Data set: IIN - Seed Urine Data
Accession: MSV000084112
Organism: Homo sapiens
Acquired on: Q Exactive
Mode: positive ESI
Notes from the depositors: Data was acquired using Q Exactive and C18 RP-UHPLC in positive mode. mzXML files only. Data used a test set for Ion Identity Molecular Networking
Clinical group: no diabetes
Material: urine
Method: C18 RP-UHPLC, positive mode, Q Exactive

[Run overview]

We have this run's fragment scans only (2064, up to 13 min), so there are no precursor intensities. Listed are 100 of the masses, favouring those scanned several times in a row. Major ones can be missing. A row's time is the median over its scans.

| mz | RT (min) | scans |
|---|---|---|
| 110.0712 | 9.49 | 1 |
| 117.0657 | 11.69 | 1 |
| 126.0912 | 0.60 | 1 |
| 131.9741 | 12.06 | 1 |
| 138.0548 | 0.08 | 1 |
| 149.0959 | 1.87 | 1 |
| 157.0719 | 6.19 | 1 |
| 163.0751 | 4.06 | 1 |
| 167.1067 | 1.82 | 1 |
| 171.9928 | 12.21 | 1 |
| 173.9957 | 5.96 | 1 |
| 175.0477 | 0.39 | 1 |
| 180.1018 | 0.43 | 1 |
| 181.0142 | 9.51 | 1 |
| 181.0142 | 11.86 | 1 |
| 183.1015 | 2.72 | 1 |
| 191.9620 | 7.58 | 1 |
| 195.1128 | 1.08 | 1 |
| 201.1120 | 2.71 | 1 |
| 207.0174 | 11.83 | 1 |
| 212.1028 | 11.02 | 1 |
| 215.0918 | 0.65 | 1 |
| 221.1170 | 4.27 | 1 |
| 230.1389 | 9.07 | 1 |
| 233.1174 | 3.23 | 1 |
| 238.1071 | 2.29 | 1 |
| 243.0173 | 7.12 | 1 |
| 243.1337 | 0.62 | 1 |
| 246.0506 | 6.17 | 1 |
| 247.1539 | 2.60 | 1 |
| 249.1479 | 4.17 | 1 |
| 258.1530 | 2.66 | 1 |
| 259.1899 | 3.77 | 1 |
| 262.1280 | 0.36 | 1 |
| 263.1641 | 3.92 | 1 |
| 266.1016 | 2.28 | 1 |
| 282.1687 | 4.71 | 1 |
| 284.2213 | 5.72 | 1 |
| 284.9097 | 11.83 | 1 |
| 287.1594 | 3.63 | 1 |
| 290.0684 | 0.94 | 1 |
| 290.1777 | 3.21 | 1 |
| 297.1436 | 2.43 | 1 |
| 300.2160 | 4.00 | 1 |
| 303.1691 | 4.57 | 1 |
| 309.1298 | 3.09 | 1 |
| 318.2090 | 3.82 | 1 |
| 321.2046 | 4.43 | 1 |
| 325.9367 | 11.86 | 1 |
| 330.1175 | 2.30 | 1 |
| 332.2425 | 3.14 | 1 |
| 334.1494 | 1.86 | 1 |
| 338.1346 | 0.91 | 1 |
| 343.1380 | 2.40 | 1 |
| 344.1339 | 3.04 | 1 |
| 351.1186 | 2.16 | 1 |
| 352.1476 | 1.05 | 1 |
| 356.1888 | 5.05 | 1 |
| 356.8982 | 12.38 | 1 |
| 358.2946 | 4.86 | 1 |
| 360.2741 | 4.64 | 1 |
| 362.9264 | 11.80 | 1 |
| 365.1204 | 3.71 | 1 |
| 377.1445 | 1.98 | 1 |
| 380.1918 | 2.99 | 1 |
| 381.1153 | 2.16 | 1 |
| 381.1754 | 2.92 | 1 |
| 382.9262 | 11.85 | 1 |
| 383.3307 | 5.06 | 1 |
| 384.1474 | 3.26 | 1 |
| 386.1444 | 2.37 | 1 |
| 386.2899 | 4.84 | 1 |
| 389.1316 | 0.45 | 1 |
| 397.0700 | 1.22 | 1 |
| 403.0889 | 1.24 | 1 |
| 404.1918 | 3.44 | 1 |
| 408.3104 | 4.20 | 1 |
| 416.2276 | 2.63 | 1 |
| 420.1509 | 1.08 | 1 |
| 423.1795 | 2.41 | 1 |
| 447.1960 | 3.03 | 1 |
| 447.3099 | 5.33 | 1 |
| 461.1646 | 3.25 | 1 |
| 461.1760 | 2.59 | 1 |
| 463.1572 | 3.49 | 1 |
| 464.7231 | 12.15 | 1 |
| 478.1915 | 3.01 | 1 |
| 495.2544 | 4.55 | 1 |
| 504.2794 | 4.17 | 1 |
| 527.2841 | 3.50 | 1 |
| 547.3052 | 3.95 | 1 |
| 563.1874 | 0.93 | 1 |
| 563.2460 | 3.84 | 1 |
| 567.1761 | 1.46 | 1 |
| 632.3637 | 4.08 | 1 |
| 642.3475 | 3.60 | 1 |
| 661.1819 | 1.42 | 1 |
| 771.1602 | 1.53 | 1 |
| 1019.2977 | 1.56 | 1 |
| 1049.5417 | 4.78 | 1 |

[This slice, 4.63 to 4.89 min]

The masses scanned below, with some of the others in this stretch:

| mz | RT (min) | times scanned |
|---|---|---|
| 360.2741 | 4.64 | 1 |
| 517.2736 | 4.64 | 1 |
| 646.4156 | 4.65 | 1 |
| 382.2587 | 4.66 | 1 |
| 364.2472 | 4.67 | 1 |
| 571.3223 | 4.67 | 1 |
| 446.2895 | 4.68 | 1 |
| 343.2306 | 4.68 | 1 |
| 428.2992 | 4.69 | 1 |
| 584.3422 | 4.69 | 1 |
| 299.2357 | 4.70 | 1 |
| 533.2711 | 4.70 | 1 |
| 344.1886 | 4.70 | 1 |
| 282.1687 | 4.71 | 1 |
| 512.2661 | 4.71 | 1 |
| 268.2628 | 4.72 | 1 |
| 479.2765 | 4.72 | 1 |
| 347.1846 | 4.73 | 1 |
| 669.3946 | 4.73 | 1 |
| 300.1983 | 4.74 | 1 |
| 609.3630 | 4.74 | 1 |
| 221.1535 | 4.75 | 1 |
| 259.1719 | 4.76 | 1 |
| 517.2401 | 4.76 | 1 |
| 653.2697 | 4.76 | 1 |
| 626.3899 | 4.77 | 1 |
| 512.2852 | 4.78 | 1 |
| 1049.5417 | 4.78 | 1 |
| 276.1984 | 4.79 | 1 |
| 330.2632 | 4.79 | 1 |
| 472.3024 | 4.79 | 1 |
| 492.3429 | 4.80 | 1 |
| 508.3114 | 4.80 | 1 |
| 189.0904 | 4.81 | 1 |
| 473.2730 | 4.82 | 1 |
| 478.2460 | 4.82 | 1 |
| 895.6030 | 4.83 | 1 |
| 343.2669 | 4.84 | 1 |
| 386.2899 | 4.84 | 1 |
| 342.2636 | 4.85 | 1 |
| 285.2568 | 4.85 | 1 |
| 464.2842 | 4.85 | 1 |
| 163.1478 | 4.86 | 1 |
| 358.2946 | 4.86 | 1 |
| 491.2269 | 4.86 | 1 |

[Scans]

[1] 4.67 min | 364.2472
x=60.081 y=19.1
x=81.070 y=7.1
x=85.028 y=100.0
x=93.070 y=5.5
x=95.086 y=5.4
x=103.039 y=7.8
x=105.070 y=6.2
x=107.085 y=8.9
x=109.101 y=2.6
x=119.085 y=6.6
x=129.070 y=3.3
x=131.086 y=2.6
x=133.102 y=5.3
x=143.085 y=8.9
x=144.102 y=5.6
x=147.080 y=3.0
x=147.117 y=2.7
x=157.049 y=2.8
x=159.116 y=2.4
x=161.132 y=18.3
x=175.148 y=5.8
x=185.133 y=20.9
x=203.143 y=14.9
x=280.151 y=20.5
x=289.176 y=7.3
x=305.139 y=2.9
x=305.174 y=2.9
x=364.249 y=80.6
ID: acylcarnitine; CAR 14:4; C21H33NO4; [M+H]+.
Assigned peaks:
- m/z 60.081 C3H10N+
- m/z 81.070 C6H9+
- m/z 85.028 C4H5O2+
- m/z 93.070 C7H9+
- m/z 95.086 C7H11+
- m/z 103.039 C4H7O3+
- m/z 105.070 C8H9+
- m/z 107.085 C8H11+
- m/z 119.085 C9H11+
- m/z 133.102 C10H13+
- m/z 143.085 C11H11+
- m/z 144.102 C7H14NO2+
- m/z 161.132 C12H17+
- m/z 175.148 C13H19+ (C8H15NO4 lost)
- m/z 185.133 C14H17+ (C7H17NO4 lost)
- m/z 203.143 C14H19O+ (C7H15NO3 lost)
- m/z 364.249 C21H34NO4+ precursor

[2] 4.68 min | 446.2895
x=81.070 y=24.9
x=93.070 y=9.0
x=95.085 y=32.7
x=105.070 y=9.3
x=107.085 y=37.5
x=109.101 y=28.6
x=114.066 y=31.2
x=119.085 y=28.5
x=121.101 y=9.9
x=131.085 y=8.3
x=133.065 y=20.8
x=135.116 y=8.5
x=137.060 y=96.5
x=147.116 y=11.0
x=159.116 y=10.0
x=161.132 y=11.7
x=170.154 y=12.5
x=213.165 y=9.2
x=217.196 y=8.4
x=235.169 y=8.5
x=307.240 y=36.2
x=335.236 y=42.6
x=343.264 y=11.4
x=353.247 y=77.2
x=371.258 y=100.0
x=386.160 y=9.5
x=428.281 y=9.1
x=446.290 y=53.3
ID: Ion formula C26H40NO5+; adduct and structure open. Confidence 1.00. Class: Steroids and steroid derivatives.
Assigned peaks:
- m/z 81.070 C6H9+
- m/z 93.070 C7H9+
- m/z 95.085 C7H11+
- m/z 105.070 C8H9+
- m/z 107.085 C8H11+
- m/z 109.101 C8H13+
- m/z 119.085 C9H11+
- m/z 121.101 C9H13+
- m/z 131.085 C10H11+
- m/z 133.065 C9H9O+
- m/z 135.116 C10H15+
- m/z 137.060 C8H9O2+
- m/z 147.116 C11H15+
- m/z 159.116 C12H15+
- m/z 161.132 C12H17+
- m/z 170.154 C10H20NO+
- m/z 235.169 C15H23O2+
- m/z 335.236 C24H31O+
- m/z 343.264 C23H35O2+ (C3H5NO3 lost)
- m/z 353.247 C24H33O2+ (C2H7NO3 lost)
- m/z 371.258 C24H35O3+ (C2H5NO2 lost)
- m/z 428.281 C26H38NO4+ (H2O lost)
- m/z 446.290 C26H40NO5+ precursor
Candidates for C26H39NO5 [M+H]+, with the chance of each:
- 0.08 CC(CCC(=O)NCC(=O)O)C1CCC2C3CCC4CC(O)CCC4(C)C3=CC(=O)C12C (in silico)
- 0.03 CC(CCC(=O)NCC(=O)O)C1CCC2C3C(=O)C=C4CC(O)CCC4(C)C3CCC12C
- 0.89 not listed

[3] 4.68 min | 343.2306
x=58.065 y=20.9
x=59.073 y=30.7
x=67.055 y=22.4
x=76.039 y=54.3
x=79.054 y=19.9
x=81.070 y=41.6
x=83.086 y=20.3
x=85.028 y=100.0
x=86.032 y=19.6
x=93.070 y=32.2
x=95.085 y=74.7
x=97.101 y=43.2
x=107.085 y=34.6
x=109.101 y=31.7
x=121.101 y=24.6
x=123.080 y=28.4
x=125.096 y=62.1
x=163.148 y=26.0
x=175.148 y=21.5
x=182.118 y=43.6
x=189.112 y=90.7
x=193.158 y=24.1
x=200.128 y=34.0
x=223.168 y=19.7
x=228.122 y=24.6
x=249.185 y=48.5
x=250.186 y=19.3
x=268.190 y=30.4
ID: Fragments with one fitting formula: 163.148 C12H19+, 121.101 C9H13+, 109.101 C8H13+, 107.085 C8H11+, 97.101 C7H13+, 95.085 C7H11+, 93.070 C7H9+, 85.028 C4H5O2+, 83.086 C6H11+, 81.070 C6H9+, 79.054 C6H7+, 76.039 C2H6NO2+, 67.055 C5H7+, 58.065 C3H8N+. No formula scored well. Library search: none.

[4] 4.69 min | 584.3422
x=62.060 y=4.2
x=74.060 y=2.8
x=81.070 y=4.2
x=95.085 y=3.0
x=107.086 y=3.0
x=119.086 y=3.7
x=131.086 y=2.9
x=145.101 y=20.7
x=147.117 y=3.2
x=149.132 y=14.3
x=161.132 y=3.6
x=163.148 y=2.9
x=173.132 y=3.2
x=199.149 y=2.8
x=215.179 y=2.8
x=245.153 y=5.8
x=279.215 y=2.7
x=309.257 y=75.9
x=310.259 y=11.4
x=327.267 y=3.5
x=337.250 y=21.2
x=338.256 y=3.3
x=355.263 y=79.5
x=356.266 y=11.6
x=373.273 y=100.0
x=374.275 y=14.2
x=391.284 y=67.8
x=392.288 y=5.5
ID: Likely formula C30H46O10 ([M+NH4]+, ion C30H50NO10+). Confidence 0.95.
Assigned peaks:
- m/z 81.070 C6H9+
- m/z 145.101 C11H13+
- m/z 149.132 C11H17+
- m/z 245.153 C16H21O2+
- m/z 309.257 C23H33+
- m/z 355.263 C24H35O2+
- m/z 373.273 C24H37O3+
- m/z 391.284 C24H39O4+ (C6H11NO6 lost)

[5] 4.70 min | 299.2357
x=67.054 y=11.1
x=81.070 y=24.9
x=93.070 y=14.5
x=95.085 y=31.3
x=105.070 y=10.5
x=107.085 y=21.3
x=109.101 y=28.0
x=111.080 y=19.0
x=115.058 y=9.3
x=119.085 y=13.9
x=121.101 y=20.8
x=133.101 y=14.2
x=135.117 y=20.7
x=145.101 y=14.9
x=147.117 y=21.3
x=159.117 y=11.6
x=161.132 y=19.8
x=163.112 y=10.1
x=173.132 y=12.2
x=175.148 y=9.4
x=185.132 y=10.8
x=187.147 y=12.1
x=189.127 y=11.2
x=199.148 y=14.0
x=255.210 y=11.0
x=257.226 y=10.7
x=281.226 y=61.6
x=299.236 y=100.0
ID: Ion formula C21H31O+; adduct and structure open. Confidence 1.00.
Assigned peaks:
- m/z 67.054 C5H7+
- m/z 81.070 C6H9+
- m/z 93.070 C7H9+
- m/z 95.085 C7H11+
- m/z 105.070 C8H9+ (C13H22O lost)
- m/z 107.085 C8H11+ (C13H20O lost)
- m/z 109.101 C8H13+ (C13H18O lost)
- m/z 111.080 C7H11O+ (C14H20 lost)
- m/z 119.085 C9H11+ (C12H20O lost)
- m/z 121.101 C9H13+ (C12H18O lost)
- m/z 133.101 C10H13+ (C11H18O lost)
- m/z 135.117 C10H15+ (C11H16O lost)
- m/z 145.101 C11H13+ (C10H18O lost)
- m/z 147.117 C11H15+ (C10H16O lost)
- m/z 159.117 C12H15+ (C9H16O lost)
- m/z 161.132 C12H17+ (C9H14O lost)
- m/z 163.112 C11H15O+ (C10H16 lost)
- m/z 173.132 C13H17+ (C8H14O lost)
- m/z 175.148 C13H19+ (C8H12O lost)
- m/z 185.132 C14H17+ (C7H14O lost)
- m/z 187.147 C14H19+ (C7H12O lost)
- m/z 189.127 C13H17O+ (C8H14 lost)
- m/z 199.148 C15H19+ (C6H12O lost)
- m/z 255.210 C19H27+ (C2H4O lost)
- m/z 257.226 C19H29+ (C2H2O lost)
- m/z 281.226 C21H29+ (H2O lost)
- m/z 299.236 C21H31O+ precursor

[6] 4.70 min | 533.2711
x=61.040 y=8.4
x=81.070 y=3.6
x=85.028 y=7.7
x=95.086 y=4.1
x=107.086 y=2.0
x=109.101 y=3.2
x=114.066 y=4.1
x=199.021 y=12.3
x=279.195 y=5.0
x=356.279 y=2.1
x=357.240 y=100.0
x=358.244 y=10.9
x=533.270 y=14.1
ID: Likely formula C27H42O9 ([M+Na]+, ion C27H42NaO9+). Confidence 0.98.
Assigned peaks:
- m/z 85.028 C4H5O2+
- m/z 95.086 C7H11+
- m/z 199.021 C6H8NaO6+
- m/z 279.195 C17H27O3+
- m/z 357.240 C21H34NaO3+ (C6H8O6 lost)
- m/z 533.270 C27H42NaO9+ precursor

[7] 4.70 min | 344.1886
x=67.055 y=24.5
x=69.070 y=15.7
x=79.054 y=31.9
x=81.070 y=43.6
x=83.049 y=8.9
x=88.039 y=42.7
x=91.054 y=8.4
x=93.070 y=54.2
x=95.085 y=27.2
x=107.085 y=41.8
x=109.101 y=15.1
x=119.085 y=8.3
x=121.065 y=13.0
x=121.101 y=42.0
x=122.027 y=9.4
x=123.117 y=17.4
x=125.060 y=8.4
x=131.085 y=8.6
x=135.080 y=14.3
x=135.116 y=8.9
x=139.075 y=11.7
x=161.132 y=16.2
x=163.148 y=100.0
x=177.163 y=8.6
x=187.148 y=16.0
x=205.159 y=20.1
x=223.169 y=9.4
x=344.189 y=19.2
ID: Ion formula probably C17H30NO4S+. Confidence 0.88.
Assigned peaks:
- m/z 67.055 C5H7+
- m/z 69.070 C5H9+
- m/z 79.054 C6H7+
- m/z 81.070 C6H9+
- m/z 83.049 C5H7O+
- m/z 88.039 C3H6NO2+
- m/z 91.054 C7H7+
- m/z 93.070 C7H9+
- m/z 95.085 C7H11+
- m/z 107.085 C8H11+
- m/z 109.101 C8H13+
- m/z 119.085 C9H11+
- m/z 121.065 C8H9O+
- m/z 121.101 C9H13+
- m/z 122.027 C3H8NO2S+
- m/z 123.117 C9H15+
- m/z 125.060 C7H9O2+
- m/z 131.085 C10H11+
- m/z 135.080 C9H11O+
- m/z 135.116 C10H15+
- m/z 139.075 C8H11O2+
- m/z 161.132 C12H17+ (C5H13NO4S lost)
- m/z 163.148 C12H19+ (C5H11NO4S lost)
- m/z 177.163 C13H21+ (C4H9NO4S lost)
- m/z 187.148 C14H19+
- m/z 205.159 C14H21O+ (C3H9NO3S lost)
- m/z 223.169 C14H23O2+ (C3H7NO2S lost)
- m/z 344.189 C17H30NO4S+ precursor

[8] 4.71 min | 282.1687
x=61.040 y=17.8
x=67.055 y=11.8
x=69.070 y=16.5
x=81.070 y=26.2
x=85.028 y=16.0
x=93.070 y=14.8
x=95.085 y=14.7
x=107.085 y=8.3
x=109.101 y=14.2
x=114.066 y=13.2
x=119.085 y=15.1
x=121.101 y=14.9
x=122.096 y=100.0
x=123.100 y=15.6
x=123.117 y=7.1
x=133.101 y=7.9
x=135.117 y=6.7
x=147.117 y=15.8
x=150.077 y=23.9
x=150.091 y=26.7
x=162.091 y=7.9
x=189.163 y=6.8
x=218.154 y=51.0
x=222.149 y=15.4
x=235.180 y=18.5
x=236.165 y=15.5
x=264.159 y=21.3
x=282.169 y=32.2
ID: Likely formula C15H23NO4 ([M+H]+, ion C15H24NO4+). Confidence 0.84.
Assigned peaks:
- m/z 67.055 C5H7+
- m/z 69.070 C5H9+
- m/z 81.070 C6H9+
- m/z 85.028 C4H5O2+ (C11H19NO2 lost)
- m/z 93.070 C7H9+ (C8H15NO4 lost)
- m/z 95.085 C7H11+ (C8H13NO4 lost)
- m/z 107.085 C8H11+ (C7H13NO4 lost)
- m/z 109.101 C8H13+ (C7H11NO4 lost)
- m/z 119.085 C9H11+ (C6H13NO4 lost)
- m/z 121.101 C9H13+ (C6H11NO4 lost)
- m/z 122.096 C8H12N+ (C7H12O4 lost)
- m/z 123.117 C9H15+ (C6H9NO4 lost)
- m/z 133.101 C10H13+ (C5H11NO4 lost)
- m/z 135.117 C10H15+ (C5H9NO4 lost)
- m/z 147.117 C11H15+ (C4H9NO4 lost)
- m/z 150.091 C9H12NO+ (C6H12O3 lost)
- m/z 162.091 C10H12NO+ (C5H12O3 lost)
- m/z 189.163 C14H21+ (CH3NO4 lost)
- m/z 218.154 C14H20NO+ (CH2O2 + H2O lost)
- m/z 222.149 C13H20NO2+ (C2H4O2 lost)
- m/z 236.165 C14H22NO2+ (CH2O2 lost)
- m/z 264.159 C15H22NO3+ (H2O lost)
- m/z 282.169 C15H24NO4+ precursor

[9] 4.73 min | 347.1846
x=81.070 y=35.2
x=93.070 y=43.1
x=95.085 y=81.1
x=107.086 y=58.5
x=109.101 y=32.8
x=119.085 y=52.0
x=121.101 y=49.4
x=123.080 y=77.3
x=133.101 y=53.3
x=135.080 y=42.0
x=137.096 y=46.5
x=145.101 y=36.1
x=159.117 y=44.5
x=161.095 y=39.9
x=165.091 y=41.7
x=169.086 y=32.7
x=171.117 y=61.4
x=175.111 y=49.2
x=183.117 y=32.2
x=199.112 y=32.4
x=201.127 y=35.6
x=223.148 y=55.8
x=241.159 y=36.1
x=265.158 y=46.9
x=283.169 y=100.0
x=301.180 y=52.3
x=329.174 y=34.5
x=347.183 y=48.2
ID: Ion formula C20H27O5+; adduct and structure open. Confidence 1.00.
Assigned peaks:
- m/z 81.070 C6H9+
- m/z 93.070 C7H9+
- m/z 95.085 C7H11+
- m/z 107.086 C8H11+
- m/z 109.101 C8H13+
- m/z 119.085 C9H11+
- m/z 121.101 C9H13+
- m/z 123.080 C8H11O+
- m/z 133.101 C10H13+
- m/z 135.080 C9H11O+
- m/z 137.096 C9H13O+
- m/z 145.101 C11H13+
- m/z 159.117 C12H15+ (C8H12O5 lost)
- m/z 161.095 C11H13O+ (C9H14O4 lost)
- m/z 165.091 C10H13O2+ (C10H14O3 lost)
- m/z 169.086 C9H13O3+ (C11H14O2 lost)
- m/z 171.117 C13H15+ (C7H12O5 lost)
- m/z 175.111 C12H15O+ (C8H12O4 lost)
- m/z 183.117 C14H15+ (C6H12O5 lost)
- m/z 199.112 C14H15O+ (C6H12O4 lost)
- m/z 201.127 C14H17O+ (C6H10O4 lost)
- m/z 223.148 C17H19+ (C3H8O5 lost)
- m/z 241.159 C17H21O+ (C3H6O4 lost)
- m/z 265.158 C19H21O+
- m/z 283.169 C19H23O2+ (CH2O2 + H2O lost)
- m/z 301.180 C19H25O3+ (CH2O2 lost)
- m/z 329.174 C20H25O4+ (H2O lost)
- m/z 347.183 C20H27O5+ precursor

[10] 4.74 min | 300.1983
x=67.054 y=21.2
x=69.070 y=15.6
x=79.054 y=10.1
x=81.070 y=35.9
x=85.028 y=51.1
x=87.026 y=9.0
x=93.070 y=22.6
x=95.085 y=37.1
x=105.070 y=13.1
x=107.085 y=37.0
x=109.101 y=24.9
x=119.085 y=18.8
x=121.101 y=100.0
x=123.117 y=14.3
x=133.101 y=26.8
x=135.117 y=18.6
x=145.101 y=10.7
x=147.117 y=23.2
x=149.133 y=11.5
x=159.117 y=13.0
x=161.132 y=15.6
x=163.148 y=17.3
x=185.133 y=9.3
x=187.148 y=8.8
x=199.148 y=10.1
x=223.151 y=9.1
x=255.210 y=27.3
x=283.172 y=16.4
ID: Ion formula probably C16H30NO2S+. Confidence 0.81.
Assigned peaks:
- m/z 67.054 C5H7+
- m/z 69.070 C5H9+
- m/z 79.054 C6H7+
- m/z 81.070 C6H9+
- m/z 85.028 C4H5O2+
- m/z 87.026 C4H7S+
- m/z 93.070 C7H9+
- m/z 95.085 C7H11+
- m/z 105.070 C8H9+
- m/z 107.085 C8H11+ (C8H19NO2S lost)
- m/z 109.101 C8H13+ (C8H17NO2S lost)
- m/z 119.085 C9H11+
- m/z 121.101 C9H13+ (C7H17NO2S lost)
- m/z 123.117 C9H15+ (C7H15NO2S lost)
- m/z 133.101 C10H13+
- m/z 135.117 C10H15+ (C6H15NO2S lost)
- m/z 145.101 C11H13+
- m/z 147.117 C11H15+
- m/z 149.133 C11H17+ (C5H13NO2S lost)
- m/z 159.117 C12H15+
- m/z 161.132 C12H17+
- m/z 163.148 C12H19+ (C4H11NO2S lost)
- m/z 185.133 C14H17+
- m/z 187.148 C14H19+
- m/z 199.148 C15H19+
- m/z 223.151 C14H23S+ (C2H7NO2 lost)
- m/z 283.172 C16H27O2S+ (NH3 lost)

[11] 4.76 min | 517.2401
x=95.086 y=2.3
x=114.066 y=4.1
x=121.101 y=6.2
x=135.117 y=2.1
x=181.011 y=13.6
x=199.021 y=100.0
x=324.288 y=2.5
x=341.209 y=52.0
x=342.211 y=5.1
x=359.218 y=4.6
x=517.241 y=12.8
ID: Likely formula C26H38O9 ([M+Na]+, ion C26H38NaO9+). Confidence 0.96.
Assigned peaks:
- m/z 121.101 C9H13+
- m/z 181.011 C6H6NaO5+
- m/z 199.021 C6H8NaO6+
- m/z 341.209 C20H30NaO3+ (C6H8O6 lost)
- m/z 359.218 C20H32NaO4+ (C6H6O5 lost)
- m/z 517.241 C26H38NaO9+ precursor

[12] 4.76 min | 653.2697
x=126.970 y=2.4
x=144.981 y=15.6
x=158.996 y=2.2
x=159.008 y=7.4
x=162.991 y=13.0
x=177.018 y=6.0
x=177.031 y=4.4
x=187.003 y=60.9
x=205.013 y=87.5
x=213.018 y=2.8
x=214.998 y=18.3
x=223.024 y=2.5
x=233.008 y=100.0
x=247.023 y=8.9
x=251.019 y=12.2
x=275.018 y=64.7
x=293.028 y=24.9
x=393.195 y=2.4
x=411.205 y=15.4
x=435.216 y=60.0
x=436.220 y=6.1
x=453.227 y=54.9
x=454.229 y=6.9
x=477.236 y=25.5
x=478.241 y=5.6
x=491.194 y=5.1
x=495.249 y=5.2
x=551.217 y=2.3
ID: Losses from the precursor: C6H8O6 to 477.236. Ranked ion formulas (unconfirmed): C34H41N2O11+ 0.09. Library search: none.

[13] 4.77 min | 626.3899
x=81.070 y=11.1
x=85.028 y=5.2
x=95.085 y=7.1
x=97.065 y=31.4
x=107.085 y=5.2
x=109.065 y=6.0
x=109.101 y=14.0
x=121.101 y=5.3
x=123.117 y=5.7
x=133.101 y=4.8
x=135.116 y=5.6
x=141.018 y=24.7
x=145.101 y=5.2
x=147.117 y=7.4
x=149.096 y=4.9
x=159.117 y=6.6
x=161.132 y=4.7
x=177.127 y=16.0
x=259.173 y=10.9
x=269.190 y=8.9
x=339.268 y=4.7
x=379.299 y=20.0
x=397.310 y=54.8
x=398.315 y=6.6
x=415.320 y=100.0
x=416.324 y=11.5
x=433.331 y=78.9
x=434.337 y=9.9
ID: Likely formula C33H52O10 ([M+NH4]+, ion C33H56NO10+). Confidence 0.93. Class: Steroids and steroid derivatives.
Assigned peaks:
- m/z 81.070 C6H9+
- m/z 85.028 C4H5O2+
- m/z 95.085 C7H11+
- m/z 97.065 C6H9O+
- m/z 107.085 C8H11+
- m/z 109.065 C7H9O+
- m/z 109.101 C8H13+
- m/z 121.101 C9H13+
- m/z 123.117 C9H15+
- m/z 133.101 C10H13+
- m/z 135.116 C10H15+
- m/z 141.018 C6H5O4+
- m/z 145.101 C11H13+
- m/z 147.117 C11H15+
- m/z 149.096 C10H13O+
- m/z 159.117 C12H15+
- m/z 161.132 C12H17+
- m/z 177.127 C12H17O+
- m/z 269.190 C19H25O+
- m/z 339.268 C24H35O+
- m/z 397.310 C27H41O2+
- m/z 415.320 C27H43O3+
- m/z 433.331 C27H45O4+ (C6H11NO6 lost)

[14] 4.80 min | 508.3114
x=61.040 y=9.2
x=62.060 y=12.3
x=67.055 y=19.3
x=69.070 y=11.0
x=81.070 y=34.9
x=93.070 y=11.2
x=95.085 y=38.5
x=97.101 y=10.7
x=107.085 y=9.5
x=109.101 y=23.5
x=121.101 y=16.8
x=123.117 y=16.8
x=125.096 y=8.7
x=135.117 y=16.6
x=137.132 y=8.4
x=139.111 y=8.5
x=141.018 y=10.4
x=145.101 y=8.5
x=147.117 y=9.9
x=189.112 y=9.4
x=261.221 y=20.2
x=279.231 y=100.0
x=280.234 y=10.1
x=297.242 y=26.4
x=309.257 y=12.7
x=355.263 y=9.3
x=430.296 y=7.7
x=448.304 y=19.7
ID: Likely formula C24H42O10 ([M+NH4]+, ion C24H46NO10+). Confidence 0.95. Class: Fatty Acyls.
Assigned peaks:
- m/z 67.055 C5H7+
- m/z 69.070 C5H9+
- m/z 81.070 C6H9+
- m/z 93.070 C7H9+
- m/z 95.085 C7H11+
- m/z 97.101 C7H13+
- m/z 107.085 C8H11+
- m/z 109.101 C8H13+
- m/z 121.101 C9H13+
- m/z 123.117 C9H15+
- m/z 125.096 C8H13O+
- m/z 135.117 C10H15+
- m/z 137.132 C10H17+
- m/z 139.111 C9H15O+
- m/z 141.018 C6H5O4+
- m/z 145.101 C11H13+
- m/z 147.117 C11H15+
- m/z 189.112 C9H17O4+
- m/z 261.221 C18H29O+
- m/z 279.231 C18H31O2+
- m/z 297.242 C18H33O3+
- m/z 309.257 C23H33+
Candidates for C24H42O10 [M+NH4]+, with the chance of each:
- 0.11 12-Hydroxy-13-O-glucuronoside-octadec-9Z-enoate, CCCCCC(O)C(CC=CCCCCCCCC(=O)O)OC1OC(C(=O)O)C(O)C(O)C1O
- 0.11 12-O-Glucuronoside-13-hydroxyoctadec-9Z-enoate, CCCCCC(OC1OC(C(=O)O)C(O)C(O)C1O)C(O)CC=CCCCCCCCC(=O)O
- 0.06 9-Hydroxy-10-O-glucuronoside-12Z-octadecenoate, CCCCCC=CCC(OC1OC(C(=O)O)C(O)C(O)C1O)C(O)CCCCCCCC(=O)O
- 0.04 10-Hydroxy-octadec-12Z-enoate-9-glucuronide, CCCCCC=CCC(O)C(CCCCCCCC(=O)O)OC1OC(C(=O)O)C(O)C(O)C1O
- 0.68 not listed

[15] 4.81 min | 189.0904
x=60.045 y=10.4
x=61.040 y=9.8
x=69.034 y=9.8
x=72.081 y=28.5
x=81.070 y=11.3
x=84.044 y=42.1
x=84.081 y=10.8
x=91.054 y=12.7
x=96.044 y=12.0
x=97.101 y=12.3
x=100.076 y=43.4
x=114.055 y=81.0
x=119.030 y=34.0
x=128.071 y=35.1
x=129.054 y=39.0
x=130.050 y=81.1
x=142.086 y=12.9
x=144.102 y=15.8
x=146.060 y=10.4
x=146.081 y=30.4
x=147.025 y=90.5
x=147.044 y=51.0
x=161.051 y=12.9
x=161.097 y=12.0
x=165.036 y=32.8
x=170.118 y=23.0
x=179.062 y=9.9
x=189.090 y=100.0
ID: Losses from the precursor: C3H6 to 147.044. Fragments with one fitting formula: 91.054 C7H7+, 84.081 C5H10N+, 81.070 C6H9+, 72.081 C4H10N+, 69.034 C4H5O+. No formula scored well. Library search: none.

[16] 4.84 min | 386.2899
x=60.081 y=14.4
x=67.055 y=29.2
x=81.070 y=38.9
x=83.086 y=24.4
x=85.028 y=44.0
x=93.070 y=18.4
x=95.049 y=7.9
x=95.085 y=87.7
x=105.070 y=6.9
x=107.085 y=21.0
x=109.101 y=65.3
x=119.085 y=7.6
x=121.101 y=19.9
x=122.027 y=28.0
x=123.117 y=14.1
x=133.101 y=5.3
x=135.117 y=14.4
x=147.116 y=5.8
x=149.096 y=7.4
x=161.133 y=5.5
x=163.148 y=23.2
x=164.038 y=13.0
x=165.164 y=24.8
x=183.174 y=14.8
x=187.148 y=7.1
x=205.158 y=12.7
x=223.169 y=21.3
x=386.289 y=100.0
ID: acylcarnitine; CAR 14:1;O; C21H39NO5; [M+H]+.
Assigned peaks:
- m/z 60.081 C3H10N+
- m/z 67.055 C5H7+
- m/z 81.070 C6H9+
- m/z 83.086 C6H11+
- m/z 85.028 C4H5O2+
- m/z 93.070 C7H9+
- m/z 95.049 C6H7O+
- m/z 95.085 C7H11+
- m/z 105.070 C8H9+
- m/z 107.085 C8H11+
- m/z 109.101 C8H13+
- m/z 119.085 C9H11+
- m/z 121.101 C9H13+
- m/z 123.117 C9H15+
- m/z 133.101 C10H13+
- m/z 135.117 C10H15+
- m/z 147.116 C11H15+
- m/z 149.096 C10H13O+
- m/z 161.133 C12H17+
- m/z 163.148 C12H19+
- m/z 165.164 C12H21+
- m/z 183.174 C12H23O+
- m/z 187.148 C14H19+
- m/z 205.158 C14H21O+
- m/z 223.169 C14H23O2+ (C7H17NO3 lost)
- m/z 386.289 C21H40NO5+ precursor

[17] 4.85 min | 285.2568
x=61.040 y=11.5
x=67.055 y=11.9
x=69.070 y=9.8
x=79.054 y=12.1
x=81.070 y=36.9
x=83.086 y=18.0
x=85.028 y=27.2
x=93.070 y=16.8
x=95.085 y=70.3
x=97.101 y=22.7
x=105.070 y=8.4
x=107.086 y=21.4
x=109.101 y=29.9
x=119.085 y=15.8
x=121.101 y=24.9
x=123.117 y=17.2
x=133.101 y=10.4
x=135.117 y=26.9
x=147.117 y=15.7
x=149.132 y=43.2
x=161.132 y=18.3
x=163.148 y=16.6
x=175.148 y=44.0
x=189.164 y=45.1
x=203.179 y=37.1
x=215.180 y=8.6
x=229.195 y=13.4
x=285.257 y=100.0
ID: Ion formula C21H33+; adduct and structure open. Confidence 1.00. Class: Steroids and steroid derivatives.
Assigned peaks:
- m/z 67.055 C5H7+
- m/z 69.070 C5H9+
- m/z 79.054 C6H7+
- m/z 81.070 C6H9+
- m/z 83.086 C6H11+
- m/z 93.070 C7H9+ (C14H24 lost)
- m/z 95.085 C7H11+ (C14H22 lost)
- m/z 97.101 C7H13+ (C14H20 lost)
- m/z 105.070 C8H9+ (C13H24 lost)
- m/z 107.086 C8H11+ (C13H22 lost)
- m/z 109.101 C8H13+ (C13H20 lost)
- m/z 119.085 C9H11+ (C12H22 lost)
- m/z 121.101 C9H13+ (C12H20 lost)
- m/z 123.117 C9H15+ (C12H18 lost)
- m/z 133.101 C10H13+ (C11H20 lost)
- m/z 135.117 C10H15+ (C11H18 lost)
- m/z 147.117 C11H15+ (C10H18 lost)
- m/z 149.132 C11H17+ (C10H16 lost)
- m/z 161.132 C12H17+ (C9H16 lost)
- m/z 163.148 C12H19+ (C9H14 lost)
- m/z 175.148 C13H19+ (C8H14 lost)
- m/z 189.164 C14H21+ (C7H12 lost)
- m/z 203.179 C15H23+ (C6H10 lost)
- m/z 215.180 C16H23+ (C5H10 lost)
- m/z 229.195 C17H25+ (C4H8 lost)
- m/z 285.257 C21H33+ precursor
Candidates, with the chance of each:
- 0.45 pregnanediol, CC(O)C1CCC2C3CCC4CC(O)CCC4(C)C3CCC12C as [M+H-2H2O]+
- 0.04 5alpha-pregnene-3beta-ol, C=CC1CCC2C3CCC4CC(O)CCC4(C)C3CCC12C as [M+H-H2O]+
- 0.51 not listed

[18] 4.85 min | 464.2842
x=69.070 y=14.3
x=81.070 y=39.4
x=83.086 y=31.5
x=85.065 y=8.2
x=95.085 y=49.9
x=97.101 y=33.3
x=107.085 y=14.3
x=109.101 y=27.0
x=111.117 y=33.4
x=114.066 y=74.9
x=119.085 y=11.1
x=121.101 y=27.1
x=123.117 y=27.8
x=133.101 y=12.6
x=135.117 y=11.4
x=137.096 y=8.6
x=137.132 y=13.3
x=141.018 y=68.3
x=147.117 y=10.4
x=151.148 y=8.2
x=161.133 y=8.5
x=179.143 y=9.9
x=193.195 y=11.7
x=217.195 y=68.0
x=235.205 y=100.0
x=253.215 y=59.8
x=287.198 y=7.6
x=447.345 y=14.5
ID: Likely formula C22H38O9 ([M+NH4]+, ion C22H42NO9+). Confidence 0.91.
Assigned peaks:
- m/z 69.070 C5H9+
- m/z 81.070 C6H9+
- m/z 83.086 C6H11+
- m/z 85.065 C5H9O+
- m/z 95.085 C7H11+
- m/z 97.101 C7H13+
- m/z 107.085 C8H11+
- m/z 109.101 C8H13+
- m/z 111.117 C8H15+
- m/z 119.085 C9H11+
- m/z 121.101 C9H13+
- m/z 123.117 C9H15+
- m/z 133.101 C10H13+
- m/z 135.117 C10H15+
- m/z 137.096 C9H13O+
- m/z 137.132 C10H17+
- m/z 141.018 C6H5O4+
- m/z 147.117 C11H15+
- m/z 151.148 C11H19+
- m/z 161.133 C12H17+
- m/z 179.143 C12H19O+
- m/z 193.195 C14H25+
- m/z 217.195 C16H25+
- m/z 235.205 C16H27O+
- m/z 253.215 C16H29O2+

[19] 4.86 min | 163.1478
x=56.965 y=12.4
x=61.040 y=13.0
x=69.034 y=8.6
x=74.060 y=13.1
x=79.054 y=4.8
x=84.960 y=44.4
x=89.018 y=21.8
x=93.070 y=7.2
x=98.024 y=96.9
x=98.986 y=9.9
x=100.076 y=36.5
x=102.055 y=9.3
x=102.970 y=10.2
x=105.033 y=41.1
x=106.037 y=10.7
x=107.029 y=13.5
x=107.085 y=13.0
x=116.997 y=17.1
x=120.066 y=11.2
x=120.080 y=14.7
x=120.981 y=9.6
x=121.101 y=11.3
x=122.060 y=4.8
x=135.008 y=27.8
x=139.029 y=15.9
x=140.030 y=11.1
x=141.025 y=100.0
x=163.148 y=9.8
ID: Losses from the precursor: C3H6 to 121.101, C4H8 to 107.085. Fragments with one fitting formula: 121.101 C9H13+, 107.085 C8H11+, 93.070 C7H9+. No formula scored well. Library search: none.

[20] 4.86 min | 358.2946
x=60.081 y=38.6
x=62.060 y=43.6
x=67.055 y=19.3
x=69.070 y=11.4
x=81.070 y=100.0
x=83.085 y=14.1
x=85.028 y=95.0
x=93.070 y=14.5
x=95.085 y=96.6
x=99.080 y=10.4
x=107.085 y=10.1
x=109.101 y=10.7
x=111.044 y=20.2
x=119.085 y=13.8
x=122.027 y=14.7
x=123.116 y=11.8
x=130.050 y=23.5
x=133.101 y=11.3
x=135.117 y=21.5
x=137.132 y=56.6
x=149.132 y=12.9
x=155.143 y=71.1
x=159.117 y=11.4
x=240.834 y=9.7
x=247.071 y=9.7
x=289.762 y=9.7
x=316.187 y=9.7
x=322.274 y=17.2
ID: Ion formula probably C20H40NO4+. Confidence 0.85.
Assigned peaks:
- m/z 60.081 C3H10N+
- m/z 62.060 C2H8NO+
- m/z 67.055 C5H7+
- m/z 69.070 C5H9+
- m/z 81.070 C6H9+
- m/z 83.085 C6H11+
- m/z 85.028 C4H5O2+
- m/z 93.070 C7H9+
- m/z 95.085 C7H11+
- m/z 99.080 C6H11O+
- m/z 107.085 C8H11+
- m/z 109.101 C8H13+
- m/z 111.044 C6H7O2+
- m/z 119.085 C9H11+
- m/z 123.116 C9H15+
- m/z 130.050 C5H8NO3+
- m/z 133.101 C10H13+
- m/z 135.117 C10H15+
- m/z 137.132 C10H17+
- m/z 149.132 C11H17+
- m/z 155.143 C10H19O+
- m/z 159.117 C12H15+
- m/z 322.274 C20H36NO2+ (2 H2O lost)

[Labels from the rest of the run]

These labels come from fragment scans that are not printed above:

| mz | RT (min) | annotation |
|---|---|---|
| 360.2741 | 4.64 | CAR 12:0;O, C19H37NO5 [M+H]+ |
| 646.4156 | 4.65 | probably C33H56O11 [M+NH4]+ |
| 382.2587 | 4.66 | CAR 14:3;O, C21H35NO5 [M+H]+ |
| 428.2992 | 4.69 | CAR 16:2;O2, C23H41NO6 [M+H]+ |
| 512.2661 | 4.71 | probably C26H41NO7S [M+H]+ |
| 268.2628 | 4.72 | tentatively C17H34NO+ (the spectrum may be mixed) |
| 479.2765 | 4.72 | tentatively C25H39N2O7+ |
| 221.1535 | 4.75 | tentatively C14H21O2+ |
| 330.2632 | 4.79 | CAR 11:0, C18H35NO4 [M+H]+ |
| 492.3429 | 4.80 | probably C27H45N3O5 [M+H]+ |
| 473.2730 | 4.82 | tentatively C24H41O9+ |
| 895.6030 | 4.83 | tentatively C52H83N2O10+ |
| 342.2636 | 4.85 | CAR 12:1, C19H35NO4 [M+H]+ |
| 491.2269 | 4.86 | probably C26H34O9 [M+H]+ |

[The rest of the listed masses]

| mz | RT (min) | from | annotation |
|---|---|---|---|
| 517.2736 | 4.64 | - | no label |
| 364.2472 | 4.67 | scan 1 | CAR 14:4, C21H33NO4 [M+H]+ |
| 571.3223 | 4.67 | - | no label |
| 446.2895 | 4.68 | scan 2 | C26H40NO5+ |
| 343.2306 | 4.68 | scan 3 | no label |
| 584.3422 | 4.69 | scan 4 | probably C30H46O10 [M+NH4]+ |
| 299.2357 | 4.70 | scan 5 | C21H31O+ |
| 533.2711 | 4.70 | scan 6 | probably C27H42O9 [M+Na]+ |
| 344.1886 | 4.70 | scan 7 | tentatively C17H30NO4S+ |
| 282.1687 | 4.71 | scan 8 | probably C15H23NO4 [M+H]+ |
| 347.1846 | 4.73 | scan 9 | C20H27O5+ |
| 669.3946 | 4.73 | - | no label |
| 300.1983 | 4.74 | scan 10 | tentatively C16H30NO2S+ |
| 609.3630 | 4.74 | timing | probably [M+H]+ of the molecule that gives 626.3899 (C33H52O10) |
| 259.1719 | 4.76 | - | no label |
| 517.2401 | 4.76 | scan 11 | probably C26H38O9 [M+Na]+ |
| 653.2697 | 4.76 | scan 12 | no label |
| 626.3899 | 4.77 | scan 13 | probably C33H52O10 [M+NH4]+ |
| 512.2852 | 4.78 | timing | probably [M+NH4]+ of the molecule that gives 517.2401 (C26H38O9) |
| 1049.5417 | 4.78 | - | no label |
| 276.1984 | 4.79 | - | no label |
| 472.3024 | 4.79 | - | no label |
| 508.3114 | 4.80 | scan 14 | probably C24H42O10 [M+NH4]+ |
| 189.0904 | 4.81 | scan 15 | no label |
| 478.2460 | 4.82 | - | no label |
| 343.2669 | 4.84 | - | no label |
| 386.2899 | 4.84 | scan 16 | CAR 14:1;O, C21H39NO5 [M+H]+ |
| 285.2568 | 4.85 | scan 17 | C21H33+ |
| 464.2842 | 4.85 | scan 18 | probably C22H38O9 [M+NH4]+ |
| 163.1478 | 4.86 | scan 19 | no label |
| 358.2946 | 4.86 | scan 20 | tentatively C20H40NO4+ |

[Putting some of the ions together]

- At 4.76 min, 2 masses probably come from one molecule, C26H38O9: 517.2401 [M+Na]+ and 512.2852 [M+NH4]+.
- At 4.77 min, 2 masses probably come from one molecule, C33H52O10: 626.3899 [M+NH4]+ and 609.3630 [M+H]+.